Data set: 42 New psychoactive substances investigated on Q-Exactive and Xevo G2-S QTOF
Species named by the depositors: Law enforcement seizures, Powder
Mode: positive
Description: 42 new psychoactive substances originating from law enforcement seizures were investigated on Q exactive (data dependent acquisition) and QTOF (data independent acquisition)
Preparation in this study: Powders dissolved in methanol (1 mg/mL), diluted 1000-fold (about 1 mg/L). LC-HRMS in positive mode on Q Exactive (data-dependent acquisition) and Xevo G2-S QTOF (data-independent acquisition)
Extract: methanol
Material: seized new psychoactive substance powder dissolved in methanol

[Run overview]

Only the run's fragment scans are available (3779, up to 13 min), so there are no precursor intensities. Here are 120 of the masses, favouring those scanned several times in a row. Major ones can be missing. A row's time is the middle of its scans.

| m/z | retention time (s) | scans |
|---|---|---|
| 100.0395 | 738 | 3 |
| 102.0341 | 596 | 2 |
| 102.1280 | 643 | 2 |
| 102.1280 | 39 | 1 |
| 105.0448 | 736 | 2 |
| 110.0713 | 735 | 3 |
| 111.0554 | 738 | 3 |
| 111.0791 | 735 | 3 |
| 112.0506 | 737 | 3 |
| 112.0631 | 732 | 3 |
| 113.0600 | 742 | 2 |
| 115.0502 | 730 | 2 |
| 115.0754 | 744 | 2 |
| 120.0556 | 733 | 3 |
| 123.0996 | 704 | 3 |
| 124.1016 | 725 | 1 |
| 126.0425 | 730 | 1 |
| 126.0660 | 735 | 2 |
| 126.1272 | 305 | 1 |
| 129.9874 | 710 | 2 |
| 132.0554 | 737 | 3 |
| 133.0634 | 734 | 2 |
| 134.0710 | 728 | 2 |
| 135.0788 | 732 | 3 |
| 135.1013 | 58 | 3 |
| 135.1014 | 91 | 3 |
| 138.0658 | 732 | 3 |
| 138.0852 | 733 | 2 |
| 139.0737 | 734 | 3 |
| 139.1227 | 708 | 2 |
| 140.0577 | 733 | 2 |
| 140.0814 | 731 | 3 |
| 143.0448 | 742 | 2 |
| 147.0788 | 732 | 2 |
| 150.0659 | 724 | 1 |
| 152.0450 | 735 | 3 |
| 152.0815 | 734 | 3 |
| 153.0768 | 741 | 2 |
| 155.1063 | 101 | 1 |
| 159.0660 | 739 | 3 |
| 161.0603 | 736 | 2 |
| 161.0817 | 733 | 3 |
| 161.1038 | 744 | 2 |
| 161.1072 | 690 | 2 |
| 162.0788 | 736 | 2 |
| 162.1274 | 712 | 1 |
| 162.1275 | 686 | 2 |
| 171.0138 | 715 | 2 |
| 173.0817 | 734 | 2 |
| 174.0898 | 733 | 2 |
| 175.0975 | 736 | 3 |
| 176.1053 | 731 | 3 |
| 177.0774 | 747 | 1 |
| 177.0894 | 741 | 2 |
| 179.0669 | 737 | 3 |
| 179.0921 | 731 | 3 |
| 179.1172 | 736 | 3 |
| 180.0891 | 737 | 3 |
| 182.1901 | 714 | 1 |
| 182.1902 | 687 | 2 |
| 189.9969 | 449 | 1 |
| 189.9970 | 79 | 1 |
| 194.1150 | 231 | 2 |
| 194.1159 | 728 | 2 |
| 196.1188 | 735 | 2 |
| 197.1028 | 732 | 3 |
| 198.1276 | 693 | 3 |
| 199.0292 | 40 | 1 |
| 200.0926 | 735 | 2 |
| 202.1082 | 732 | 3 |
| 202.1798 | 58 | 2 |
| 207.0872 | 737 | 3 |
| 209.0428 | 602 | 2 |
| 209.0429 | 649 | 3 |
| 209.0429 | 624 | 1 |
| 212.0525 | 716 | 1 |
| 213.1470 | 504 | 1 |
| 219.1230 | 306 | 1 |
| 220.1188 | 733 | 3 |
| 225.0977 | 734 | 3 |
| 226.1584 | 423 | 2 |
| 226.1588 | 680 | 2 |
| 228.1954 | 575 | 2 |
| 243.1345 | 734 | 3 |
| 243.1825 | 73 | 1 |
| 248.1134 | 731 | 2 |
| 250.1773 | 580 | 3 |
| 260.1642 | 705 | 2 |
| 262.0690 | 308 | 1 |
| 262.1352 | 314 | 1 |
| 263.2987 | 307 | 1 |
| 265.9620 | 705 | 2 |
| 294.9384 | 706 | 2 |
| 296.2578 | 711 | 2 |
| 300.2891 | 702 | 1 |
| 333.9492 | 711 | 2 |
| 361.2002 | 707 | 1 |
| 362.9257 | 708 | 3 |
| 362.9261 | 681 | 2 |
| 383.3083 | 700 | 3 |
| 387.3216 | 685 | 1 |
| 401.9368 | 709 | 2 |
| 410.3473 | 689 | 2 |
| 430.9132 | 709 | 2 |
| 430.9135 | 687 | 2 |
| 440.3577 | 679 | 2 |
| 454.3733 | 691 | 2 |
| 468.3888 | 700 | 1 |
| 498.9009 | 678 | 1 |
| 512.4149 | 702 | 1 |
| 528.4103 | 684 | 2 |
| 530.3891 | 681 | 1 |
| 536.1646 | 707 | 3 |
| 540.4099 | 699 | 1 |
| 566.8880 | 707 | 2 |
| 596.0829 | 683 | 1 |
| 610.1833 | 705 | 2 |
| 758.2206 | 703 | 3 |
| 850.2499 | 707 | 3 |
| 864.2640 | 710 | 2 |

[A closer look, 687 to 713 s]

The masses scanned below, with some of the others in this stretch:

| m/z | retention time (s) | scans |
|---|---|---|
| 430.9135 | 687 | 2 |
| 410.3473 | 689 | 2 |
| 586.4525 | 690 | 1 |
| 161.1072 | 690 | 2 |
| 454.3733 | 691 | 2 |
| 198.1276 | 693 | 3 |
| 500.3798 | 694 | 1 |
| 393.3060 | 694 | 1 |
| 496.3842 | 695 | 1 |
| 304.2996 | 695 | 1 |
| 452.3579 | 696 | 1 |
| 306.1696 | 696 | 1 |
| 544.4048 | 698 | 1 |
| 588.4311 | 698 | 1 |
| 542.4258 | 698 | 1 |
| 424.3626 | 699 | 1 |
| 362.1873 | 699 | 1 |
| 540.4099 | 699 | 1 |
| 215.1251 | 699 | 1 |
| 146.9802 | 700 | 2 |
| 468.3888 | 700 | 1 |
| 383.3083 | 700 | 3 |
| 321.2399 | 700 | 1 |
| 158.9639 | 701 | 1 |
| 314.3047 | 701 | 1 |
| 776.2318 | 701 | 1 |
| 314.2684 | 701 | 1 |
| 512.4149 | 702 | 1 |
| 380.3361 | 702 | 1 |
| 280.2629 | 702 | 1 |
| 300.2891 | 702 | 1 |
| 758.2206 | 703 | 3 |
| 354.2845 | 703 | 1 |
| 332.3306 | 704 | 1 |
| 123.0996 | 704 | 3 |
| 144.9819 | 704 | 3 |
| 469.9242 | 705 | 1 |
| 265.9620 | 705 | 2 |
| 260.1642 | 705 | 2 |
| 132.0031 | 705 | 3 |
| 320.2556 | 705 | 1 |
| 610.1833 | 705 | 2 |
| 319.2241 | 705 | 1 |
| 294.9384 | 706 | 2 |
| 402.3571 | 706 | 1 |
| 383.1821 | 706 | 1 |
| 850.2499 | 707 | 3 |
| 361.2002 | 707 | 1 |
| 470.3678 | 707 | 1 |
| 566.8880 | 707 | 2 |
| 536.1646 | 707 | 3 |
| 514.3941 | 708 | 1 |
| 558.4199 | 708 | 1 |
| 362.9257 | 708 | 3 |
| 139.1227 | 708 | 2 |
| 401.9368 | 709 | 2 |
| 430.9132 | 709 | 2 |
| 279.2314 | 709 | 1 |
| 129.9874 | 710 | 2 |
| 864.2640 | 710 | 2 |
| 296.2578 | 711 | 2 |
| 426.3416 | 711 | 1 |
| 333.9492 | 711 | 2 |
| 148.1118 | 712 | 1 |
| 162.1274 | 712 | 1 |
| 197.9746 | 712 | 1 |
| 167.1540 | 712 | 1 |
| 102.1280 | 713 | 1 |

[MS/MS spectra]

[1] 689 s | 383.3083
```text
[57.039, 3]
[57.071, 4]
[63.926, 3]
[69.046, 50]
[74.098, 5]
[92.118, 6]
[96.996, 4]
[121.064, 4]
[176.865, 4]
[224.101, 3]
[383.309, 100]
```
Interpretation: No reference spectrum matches. Formula: undetermined. Small ions: 74.098 C4H12N+, 69.046 C3H5N2+, 57.071 C4H9+.

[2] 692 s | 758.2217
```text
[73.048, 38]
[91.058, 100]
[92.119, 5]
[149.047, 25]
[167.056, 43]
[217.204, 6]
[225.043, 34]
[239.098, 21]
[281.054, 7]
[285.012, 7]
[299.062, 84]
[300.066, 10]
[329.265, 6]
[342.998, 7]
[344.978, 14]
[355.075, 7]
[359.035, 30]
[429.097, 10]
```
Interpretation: Reads as siloxane background ion.

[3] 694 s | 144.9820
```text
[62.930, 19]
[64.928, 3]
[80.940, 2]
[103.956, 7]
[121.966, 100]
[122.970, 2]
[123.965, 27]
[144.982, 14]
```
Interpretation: Reads as inorganic or metal-containing ion.

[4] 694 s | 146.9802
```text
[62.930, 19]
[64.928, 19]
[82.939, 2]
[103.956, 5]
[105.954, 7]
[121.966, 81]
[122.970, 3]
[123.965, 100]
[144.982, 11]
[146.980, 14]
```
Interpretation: Reads as inorganic or metal-containing ion.

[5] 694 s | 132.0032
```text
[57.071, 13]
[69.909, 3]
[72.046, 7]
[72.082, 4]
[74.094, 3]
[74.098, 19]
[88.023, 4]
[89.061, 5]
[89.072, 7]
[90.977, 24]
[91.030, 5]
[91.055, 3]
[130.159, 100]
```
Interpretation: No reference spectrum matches. Formula: undetermined.

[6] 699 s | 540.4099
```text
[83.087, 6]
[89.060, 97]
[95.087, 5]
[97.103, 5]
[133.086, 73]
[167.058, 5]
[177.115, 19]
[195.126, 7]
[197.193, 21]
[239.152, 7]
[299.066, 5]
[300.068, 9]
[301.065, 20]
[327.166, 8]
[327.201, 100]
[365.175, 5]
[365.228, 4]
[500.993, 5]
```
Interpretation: Ion C27H58NO9+, likely [M+NH4]+ of C27H54O9; structure open.
Peak assignments:
- 327.201 = C14H31O8+
- 327.166 = C13H27O9+
- 239.152 = C10H23O6+
- 177.115 = C8H17O4+
- 133.086 = C6H13O3+
- 97.103 = C7H13+
- 95.087 = C7H11+
- 89.060 = C4H9O2+
- 83.087 = C6H11+

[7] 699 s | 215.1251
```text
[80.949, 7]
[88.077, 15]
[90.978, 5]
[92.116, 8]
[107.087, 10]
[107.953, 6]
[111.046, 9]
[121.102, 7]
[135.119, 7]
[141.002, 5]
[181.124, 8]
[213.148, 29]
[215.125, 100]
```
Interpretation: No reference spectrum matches. Formula: undetermined.

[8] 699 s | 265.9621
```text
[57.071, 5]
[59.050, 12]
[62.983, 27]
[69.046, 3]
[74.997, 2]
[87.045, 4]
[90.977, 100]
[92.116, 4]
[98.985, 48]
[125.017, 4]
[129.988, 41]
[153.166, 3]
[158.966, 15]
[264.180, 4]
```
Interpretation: Reads as inorganic or metal-containing ion.

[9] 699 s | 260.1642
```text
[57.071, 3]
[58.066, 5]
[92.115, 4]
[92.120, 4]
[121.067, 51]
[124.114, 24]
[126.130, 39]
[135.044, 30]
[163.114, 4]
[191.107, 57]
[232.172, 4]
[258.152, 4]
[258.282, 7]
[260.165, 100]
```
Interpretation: Ion formula probably C16H22NO2+.
Peak assignments:
- 260.165 = precursor
- 232.172 = C15H22NO+ loss of CO
- 191.107 = C12H15O2+ loss of C4H7N
- 163.114 = C11H15O+ loss of C5H7NO
- 135.044 = C8H7O2+
- 126.130 = C8H16N+
- 124.114 = C8H14N+
- 121.067 = C8H9O+
- 58.066 = C3H8N+
- 57.071 = C4H9+

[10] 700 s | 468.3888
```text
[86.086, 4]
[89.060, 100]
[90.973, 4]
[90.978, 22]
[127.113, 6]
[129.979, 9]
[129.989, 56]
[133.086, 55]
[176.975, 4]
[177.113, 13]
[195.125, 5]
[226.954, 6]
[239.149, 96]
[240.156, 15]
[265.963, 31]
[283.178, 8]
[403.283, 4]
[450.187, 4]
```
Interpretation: Ion C24H54NO7+, likely [M+NH4]+ of C24H50O7; structure open.
Peak assignments:
- 283.178 = C12H27O7+
- 239.149 = C10H23O6+
- 195.125 = C8H19O5+
- 127.113 = C8H15O+
Possible structures for C24H50O7 [M+NH4]+ (probability):
- 8% OCCCCCCCCCCCCCCOCCOCCOCCOCCOCCO (in silico)
- 6% CCCCCCCCCCCCC(O)COCCOCCOCCOCCOCCO
- 4% Hexaethylene glycol monododecyl ether, CCCCCCCCCCCCOCCOCCOCCOCCOCCOCCO
- 82% not listed

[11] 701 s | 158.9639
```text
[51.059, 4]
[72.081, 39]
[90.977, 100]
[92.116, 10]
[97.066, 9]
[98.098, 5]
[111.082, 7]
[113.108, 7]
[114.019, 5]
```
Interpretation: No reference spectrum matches. Formula: undetermined.

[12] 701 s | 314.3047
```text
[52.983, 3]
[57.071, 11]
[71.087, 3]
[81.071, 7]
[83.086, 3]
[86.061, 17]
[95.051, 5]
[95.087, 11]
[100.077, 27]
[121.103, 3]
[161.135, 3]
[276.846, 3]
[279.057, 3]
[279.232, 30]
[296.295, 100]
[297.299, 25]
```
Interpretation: Ion C19H40NO2+, likely [M+H]+ of C19H39NO2; structure open.
Peak assignments:
- 296.295 = C19H38NO+ loss of H2O
- 100.077 = C5H10NO+
- 95.087 = C7H11+
- 95.051 = C6H7O+
- 86.061 = C4H8NO+
- 81.071 = C6H9+
- 57.071 = C4H9+

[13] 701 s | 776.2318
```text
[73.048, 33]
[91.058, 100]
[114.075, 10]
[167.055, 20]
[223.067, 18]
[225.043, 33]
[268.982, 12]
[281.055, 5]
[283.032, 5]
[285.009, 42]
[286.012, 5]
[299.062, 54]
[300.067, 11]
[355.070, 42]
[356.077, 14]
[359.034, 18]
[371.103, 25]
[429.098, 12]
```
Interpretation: Reads as siloxane background ion.

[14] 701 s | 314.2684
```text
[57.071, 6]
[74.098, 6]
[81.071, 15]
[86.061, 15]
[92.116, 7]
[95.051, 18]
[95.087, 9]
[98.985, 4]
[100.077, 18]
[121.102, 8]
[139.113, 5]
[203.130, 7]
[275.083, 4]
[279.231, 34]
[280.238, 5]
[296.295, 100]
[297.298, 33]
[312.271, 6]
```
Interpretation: Ion formula C18H36NO3+; adduct and structure open. This scan alone may not settle the call.

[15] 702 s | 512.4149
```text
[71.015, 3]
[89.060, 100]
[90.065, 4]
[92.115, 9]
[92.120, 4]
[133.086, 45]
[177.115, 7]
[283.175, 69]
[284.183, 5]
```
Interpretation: Ion C26H58NO8+, likely [M+NH4]+ of C26H54O8; structure open.
Peak assignments:
- 283.175 = C12H27O7+
- 133.086 = C6H13O3+
- 89.060 = C4H9O2+
Possible structures for C26H54O8 [M+NH4]+ (probability):
- 5% CCCCCCCCCCCCC(O)COCCOCCOCCOCCOCCOCCO
- 5% Dodecylheptaglycol, CCCCCCCCCCCCOCCOCCOCCOCCOCCOCCOCCO
- 90% not listed

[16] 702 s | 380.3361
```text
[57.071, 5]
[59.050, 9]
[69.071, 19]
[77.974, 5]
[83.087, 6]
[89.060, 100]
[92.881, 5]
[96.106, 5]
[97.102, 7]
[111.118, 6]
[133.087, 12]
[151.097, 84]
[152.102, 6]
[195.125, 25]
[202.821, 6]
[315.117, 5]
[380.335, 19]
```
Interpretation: [M+NH4]+ of C20H42O5; a weak lead is 3,6,9,12-Tetraoxatetracosan-1-ol, CCCCCCCCCCCCOCCOCCOCCOCCO or something close to it. This scan alone may not settle the call.
Peak assignments:
- 380.335 = precursor
- 151.097 = C6H15O4+
- 111.118 = C8H15+
- 97.102 = C7H13+
- 83.087 = C6H11+
- 69.071 = C5H9+
- 59.050 = C3H7O+
- 57.071 = C4H9+

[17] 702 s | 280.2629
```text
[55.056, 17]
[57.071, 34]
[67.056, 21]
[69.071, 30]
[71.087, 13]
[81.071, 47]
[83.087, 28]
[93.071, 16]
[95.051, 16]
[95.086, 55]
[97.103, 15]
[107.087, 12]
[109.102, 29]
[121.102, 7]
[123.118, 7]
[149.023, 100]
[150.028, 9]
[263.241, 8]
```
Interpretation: Ion formula C18H34NO+; adduct and structure open.
Peak assignments:
- 123.118 = C9H15+
- 121.102 = C9H13+
- 109.102 = C8H13+
- 107.087 = C8H11+
- 97.103 = C7H13+
- 95.086 = C7H11+
- 95.051 = C6H7O+
- 93.071 = C7H9+
- 83.087 = C6H11+
- 81.071 = C6H9+
- 71.087 = C5H11+
- 69.071 = C5H9+
- 67.056 = C5H7+
- 57.071 = C4H9+
- 55.056 = C4H7+

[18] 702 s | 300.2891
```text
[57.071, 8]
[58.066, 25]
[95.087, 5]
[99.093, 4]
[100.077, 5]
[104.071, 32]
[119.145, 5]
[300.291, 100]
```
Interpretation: Ion formula C18H38NO2+; adduct and structure open.
Peak assignments:
- 300.291 = precursor
- 104.071 = C4H10NO2+
- 100.077 = C5H10NO+
- 95.087 = C7H11+
- 58.066 = C3H8N+
- 57.071 = C4H9+
Possible structures (probability):
- 6% laurcetium, CCCCCCCCCCCC[N+](C)(C)CC(=O)OCC as [M]+
- 4% carboxymethyl-dimethyl-tetradecylazanium, CCCCCCCCCCCCCC[N+](C)(C)CC(=O)O as [M+H]+
- 90% not listed

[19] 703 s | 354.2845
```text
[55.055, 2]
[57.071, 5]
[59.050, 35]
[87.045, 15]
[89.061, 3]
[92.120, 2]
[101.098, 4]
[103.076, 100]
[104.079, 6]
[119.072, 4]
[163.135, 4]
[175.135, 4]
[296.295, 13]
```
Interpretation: Ion C17H40NO6+, likely [M+NH4]+ of C17H36O6; structure open.
Peak assignments:
- 103.076 = C5H11O2+
- 101.098 = C6H13O+
- 87.045 = C4H7O2+
- 59.050 = C3H7O+
- 57.071 = C4H9+
Possible structures for C17H36O6 [M+NH4]+ (probability):
- 42% CCCCOCCOCCOCOCCOCCOCCCC
- 58% not listed

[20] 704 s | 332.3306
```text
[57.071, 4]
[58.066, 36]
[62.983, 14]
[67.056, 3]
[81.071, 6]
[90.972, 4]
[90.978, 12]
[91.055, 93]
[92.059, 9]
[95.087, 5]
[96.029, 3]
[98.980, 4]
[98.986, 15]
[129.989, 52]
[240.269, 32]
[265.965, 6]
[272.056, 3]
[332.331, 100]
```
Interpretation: [M]+ of C23H42N; a weak lead is Benzyl-dimethyl-tetradecylammonium, CCCCCCCCCCCCCC[N+](C)(C)Cc1ccccc1 or something close to it. This scan alone may not settle the call.
Peak assignments:
- 332.331 = precursor
- 240.269 = C16H34N+ loss of C7H8
- 95.087 = C7H11+
- 91.055 = C7H7+
- 81.071 = C6H9+
- 58.066 = C3H8N+
- 57.071 = C4H9+

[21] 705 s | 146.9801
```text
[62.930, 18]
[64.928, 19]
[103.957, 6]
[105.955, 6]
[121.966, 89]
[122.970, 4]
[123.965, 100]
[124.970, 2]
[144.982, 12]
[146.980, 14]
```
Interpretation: Reads as inorganic or metal-containing ion.

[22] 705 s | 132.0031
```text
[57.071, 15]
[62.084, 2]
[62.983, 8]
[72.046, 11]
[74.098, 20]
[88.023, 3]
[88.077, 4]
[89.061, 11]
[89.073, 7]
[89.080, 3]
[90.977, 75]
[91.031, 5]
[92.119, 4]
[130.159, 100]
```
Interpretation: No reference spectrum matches. Formula: undetermined.

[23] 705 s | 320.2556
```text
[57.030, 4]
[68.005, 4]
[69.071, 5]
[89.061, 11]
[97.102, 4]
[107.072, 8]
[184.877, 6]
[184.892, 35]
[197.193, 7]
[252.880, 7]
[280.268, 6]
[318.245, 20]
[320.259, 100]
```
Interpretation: Ion formula probably C20H34NO2+.

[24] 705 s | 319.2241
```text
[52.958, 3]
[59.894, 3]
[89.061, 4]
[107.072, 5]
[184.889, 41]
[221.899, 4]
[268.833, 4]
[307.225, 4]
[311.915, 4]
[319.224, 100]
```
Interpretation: Ion formula C18H32NaO3+; adduct and structure open. This ion alone may not settle the call.

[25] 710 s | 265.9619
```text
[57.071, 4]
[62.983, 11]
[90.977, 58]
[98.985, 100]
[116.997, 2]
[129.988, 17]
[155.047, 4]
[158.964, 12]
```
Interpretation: Reads as inorganic or metal-containing ion.

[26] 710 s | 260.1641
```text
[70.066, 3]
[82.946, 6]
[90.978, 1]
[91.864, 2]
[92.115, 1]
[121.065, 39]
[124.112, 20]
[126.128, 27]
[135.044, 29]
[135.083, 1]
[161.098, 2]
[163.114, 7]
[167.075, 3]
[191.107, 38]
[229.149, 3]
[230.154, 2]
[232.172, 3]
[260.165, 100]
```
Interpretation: Ion formula probably C16H22NO2+.
Peak assignments:
- 260.165 = precursor
- 232.172 = C15H22NO+ loss of CO
- 230.154 = C15H20NO+ loss of CH2O
- 191.107 = C12H15O2+ loss of C4H7N
- 161.098 = C11H13O+ loss of C5H9NO
- 135.044 = C8H7O2+
- 126.128 = C8H16N+
- 124.112 = C8H14N+
- 121.065 = C8H9O+
- 70.066 = C4H8N+

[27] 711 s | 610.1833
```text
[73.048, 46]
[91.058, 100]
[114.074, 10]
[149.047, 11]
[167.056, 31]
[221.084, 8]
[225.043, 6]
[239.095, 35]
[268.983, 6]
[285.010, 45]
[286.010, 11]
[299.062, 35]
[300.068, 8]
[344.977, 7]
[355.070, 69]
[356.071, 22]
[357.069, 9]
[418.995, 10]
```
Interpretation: Reads as siloxane background ion.

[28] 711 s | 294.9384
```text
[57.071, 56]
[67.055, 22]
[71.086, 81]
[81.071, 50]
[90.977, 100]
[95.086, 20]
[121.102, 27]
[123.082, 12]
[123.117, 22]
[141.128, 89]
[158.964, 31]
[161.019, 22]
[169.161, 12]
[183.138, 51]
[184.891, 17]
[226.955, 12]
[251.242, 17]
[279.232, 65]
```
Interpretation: Reads as salt cluster ion. This scan alone may not settle the call.

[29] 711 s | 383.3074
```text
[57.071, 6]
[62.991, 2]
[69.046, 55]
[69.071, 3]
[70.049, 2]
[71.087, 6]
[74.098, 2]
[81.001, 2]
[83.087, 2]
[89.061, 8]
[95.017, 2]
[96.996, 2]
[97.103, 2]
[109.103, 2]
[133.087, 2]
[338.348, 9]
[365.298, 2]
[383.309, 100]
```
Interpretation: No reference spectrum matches. Ranked ion formulas (unconfirmed): C25H39N2O+, score 0.32. Small ions: 89.061 C4H9O2+, 71.087 C5H11+, 69.071 C5H9+, 69.046 C3H5N2+, 57.071 C4H9+.

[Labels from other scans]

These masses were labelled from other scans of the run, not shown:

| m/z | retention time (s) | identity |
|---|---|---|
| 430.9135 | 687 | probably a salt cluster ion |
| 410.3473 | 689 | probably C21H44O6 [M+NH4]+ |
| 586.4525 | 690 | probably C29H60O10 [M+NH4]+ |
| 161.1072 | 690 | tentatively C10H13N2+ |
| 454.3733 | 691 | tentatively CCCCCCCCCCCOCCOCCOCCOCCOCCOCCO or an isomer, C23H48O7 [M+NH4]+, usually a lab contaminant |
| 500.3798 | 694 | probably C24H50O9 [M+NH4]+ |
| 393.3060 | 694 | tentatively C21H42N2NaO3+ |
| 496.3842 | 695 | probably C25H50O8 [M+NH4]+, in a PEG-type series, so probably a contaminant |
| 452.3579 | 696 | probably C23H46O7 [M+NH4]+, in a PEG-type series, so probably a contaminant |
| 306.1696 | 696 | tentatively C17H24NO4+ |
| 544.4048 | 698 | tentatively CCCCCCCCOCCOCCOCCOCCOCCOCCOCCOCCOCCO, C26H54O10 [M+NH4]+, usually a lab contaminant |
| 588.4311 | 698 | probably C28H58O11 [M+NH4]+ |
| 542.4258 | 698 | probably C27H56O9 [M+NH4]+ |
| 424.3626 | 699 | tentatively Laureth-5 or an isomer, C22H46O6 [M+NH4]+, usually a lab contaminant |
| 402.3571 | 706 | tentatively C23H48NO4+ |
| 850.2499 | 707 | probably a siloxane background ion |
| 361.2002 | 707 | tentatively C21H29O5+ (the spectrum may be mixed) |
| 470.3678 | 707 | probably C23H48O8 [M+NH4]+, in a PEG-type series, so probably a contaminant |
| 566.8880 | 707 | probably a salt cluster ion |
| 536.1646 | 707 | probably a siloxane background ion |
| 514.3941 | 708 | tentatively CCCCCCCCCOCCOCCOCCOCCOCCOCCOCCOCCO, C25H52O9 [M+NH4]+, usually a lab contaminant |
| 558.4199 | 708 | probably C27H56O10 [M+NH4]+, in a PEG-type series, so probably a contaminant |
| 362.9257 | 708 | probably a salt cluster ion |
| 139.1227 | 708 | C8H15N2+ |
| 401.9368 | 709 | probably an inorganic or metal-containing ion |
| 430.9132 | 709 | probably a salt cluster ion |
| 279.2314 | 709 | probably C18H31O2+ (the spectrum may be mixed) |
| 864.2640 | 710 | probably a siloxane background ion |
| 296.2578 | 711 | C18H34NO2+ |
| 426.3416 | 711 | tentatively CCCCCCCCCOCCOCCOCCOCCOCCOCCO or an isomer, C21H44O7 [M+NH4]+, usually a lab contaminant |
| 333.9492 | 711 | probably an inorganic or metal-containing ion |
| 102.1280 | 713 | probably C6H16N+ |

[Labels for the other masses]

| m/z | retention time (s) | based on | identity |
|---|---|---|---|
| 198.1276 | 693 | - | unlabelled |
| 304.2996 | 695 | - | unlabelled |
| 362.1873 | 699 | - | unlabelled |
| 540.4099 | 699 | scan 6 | probably C27H54O9 [M+NH4]+, in a PEG-type series, so probably a contaminant |
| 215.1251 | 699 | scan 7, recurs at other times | unlabelled (perhaps background, or a peak's tail) |
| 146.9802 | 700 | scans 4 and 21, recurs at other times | probably an inorganic or metal-containing ion (perhaps background, or a peak's tail) |
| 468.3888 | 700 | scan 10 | probably C24H50O7 [M+NH4]+ |
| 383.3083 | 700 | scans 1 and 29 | unlabelled |
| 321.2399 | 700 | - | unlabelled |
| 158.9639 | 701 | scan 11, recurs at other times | unlabelled (perhaps background, or a peak's tail) |
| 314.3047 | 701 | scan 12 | probably C19H39NO2 [M+H]+ |
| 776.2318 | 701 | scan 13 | probably a siloxane background ion |
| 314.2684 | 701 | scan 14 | probably C18H36NO3+ |
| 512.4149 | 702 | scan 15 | probably C26H54O8 [M+NH4]+ |
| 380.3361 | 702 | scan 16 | tentatively 3,6,9,12-Tetraoxatetracosan-1-ol or an isomer, C20H42O5 [M+NH4]+, usually a lab contaminant |
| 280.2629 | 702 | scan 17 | C18H34NO+ |
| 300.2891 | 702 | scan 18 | C18H38NO2+ |
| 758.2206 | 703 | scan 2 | probably a siloxane background ion |
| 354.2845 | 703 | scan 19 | probably C17H36O6 [M+NH4]+ |
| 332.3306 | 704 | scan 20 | tentatively Benzyl-dimethyl-tetradecylammonium or an isomer, C23H42N [M]+, usually a lab contaminant |
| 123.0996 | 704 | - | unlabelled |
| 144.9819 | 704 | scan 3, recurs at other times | probably an inorganic or metal-containing ion (perhaps background, or a peak's tail) |
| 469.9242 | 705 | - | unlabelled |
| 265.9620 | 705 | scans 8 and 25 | probably an inorganic or metal-containing ion |
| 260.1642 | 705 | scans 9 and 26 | tentatively C16H22NO2+ |
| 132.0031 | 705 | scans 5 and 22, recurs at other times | unlabelled (perhaps background, or a peak's tail) |
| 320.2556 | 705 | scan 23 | tentatively C20H34NO2+ |
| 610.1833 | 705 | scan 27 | probably a siloxane background ion |
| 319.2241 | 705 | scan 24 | probably C18H32NaO3+ |
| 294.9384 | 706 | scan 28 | probably a salt cluster ion |
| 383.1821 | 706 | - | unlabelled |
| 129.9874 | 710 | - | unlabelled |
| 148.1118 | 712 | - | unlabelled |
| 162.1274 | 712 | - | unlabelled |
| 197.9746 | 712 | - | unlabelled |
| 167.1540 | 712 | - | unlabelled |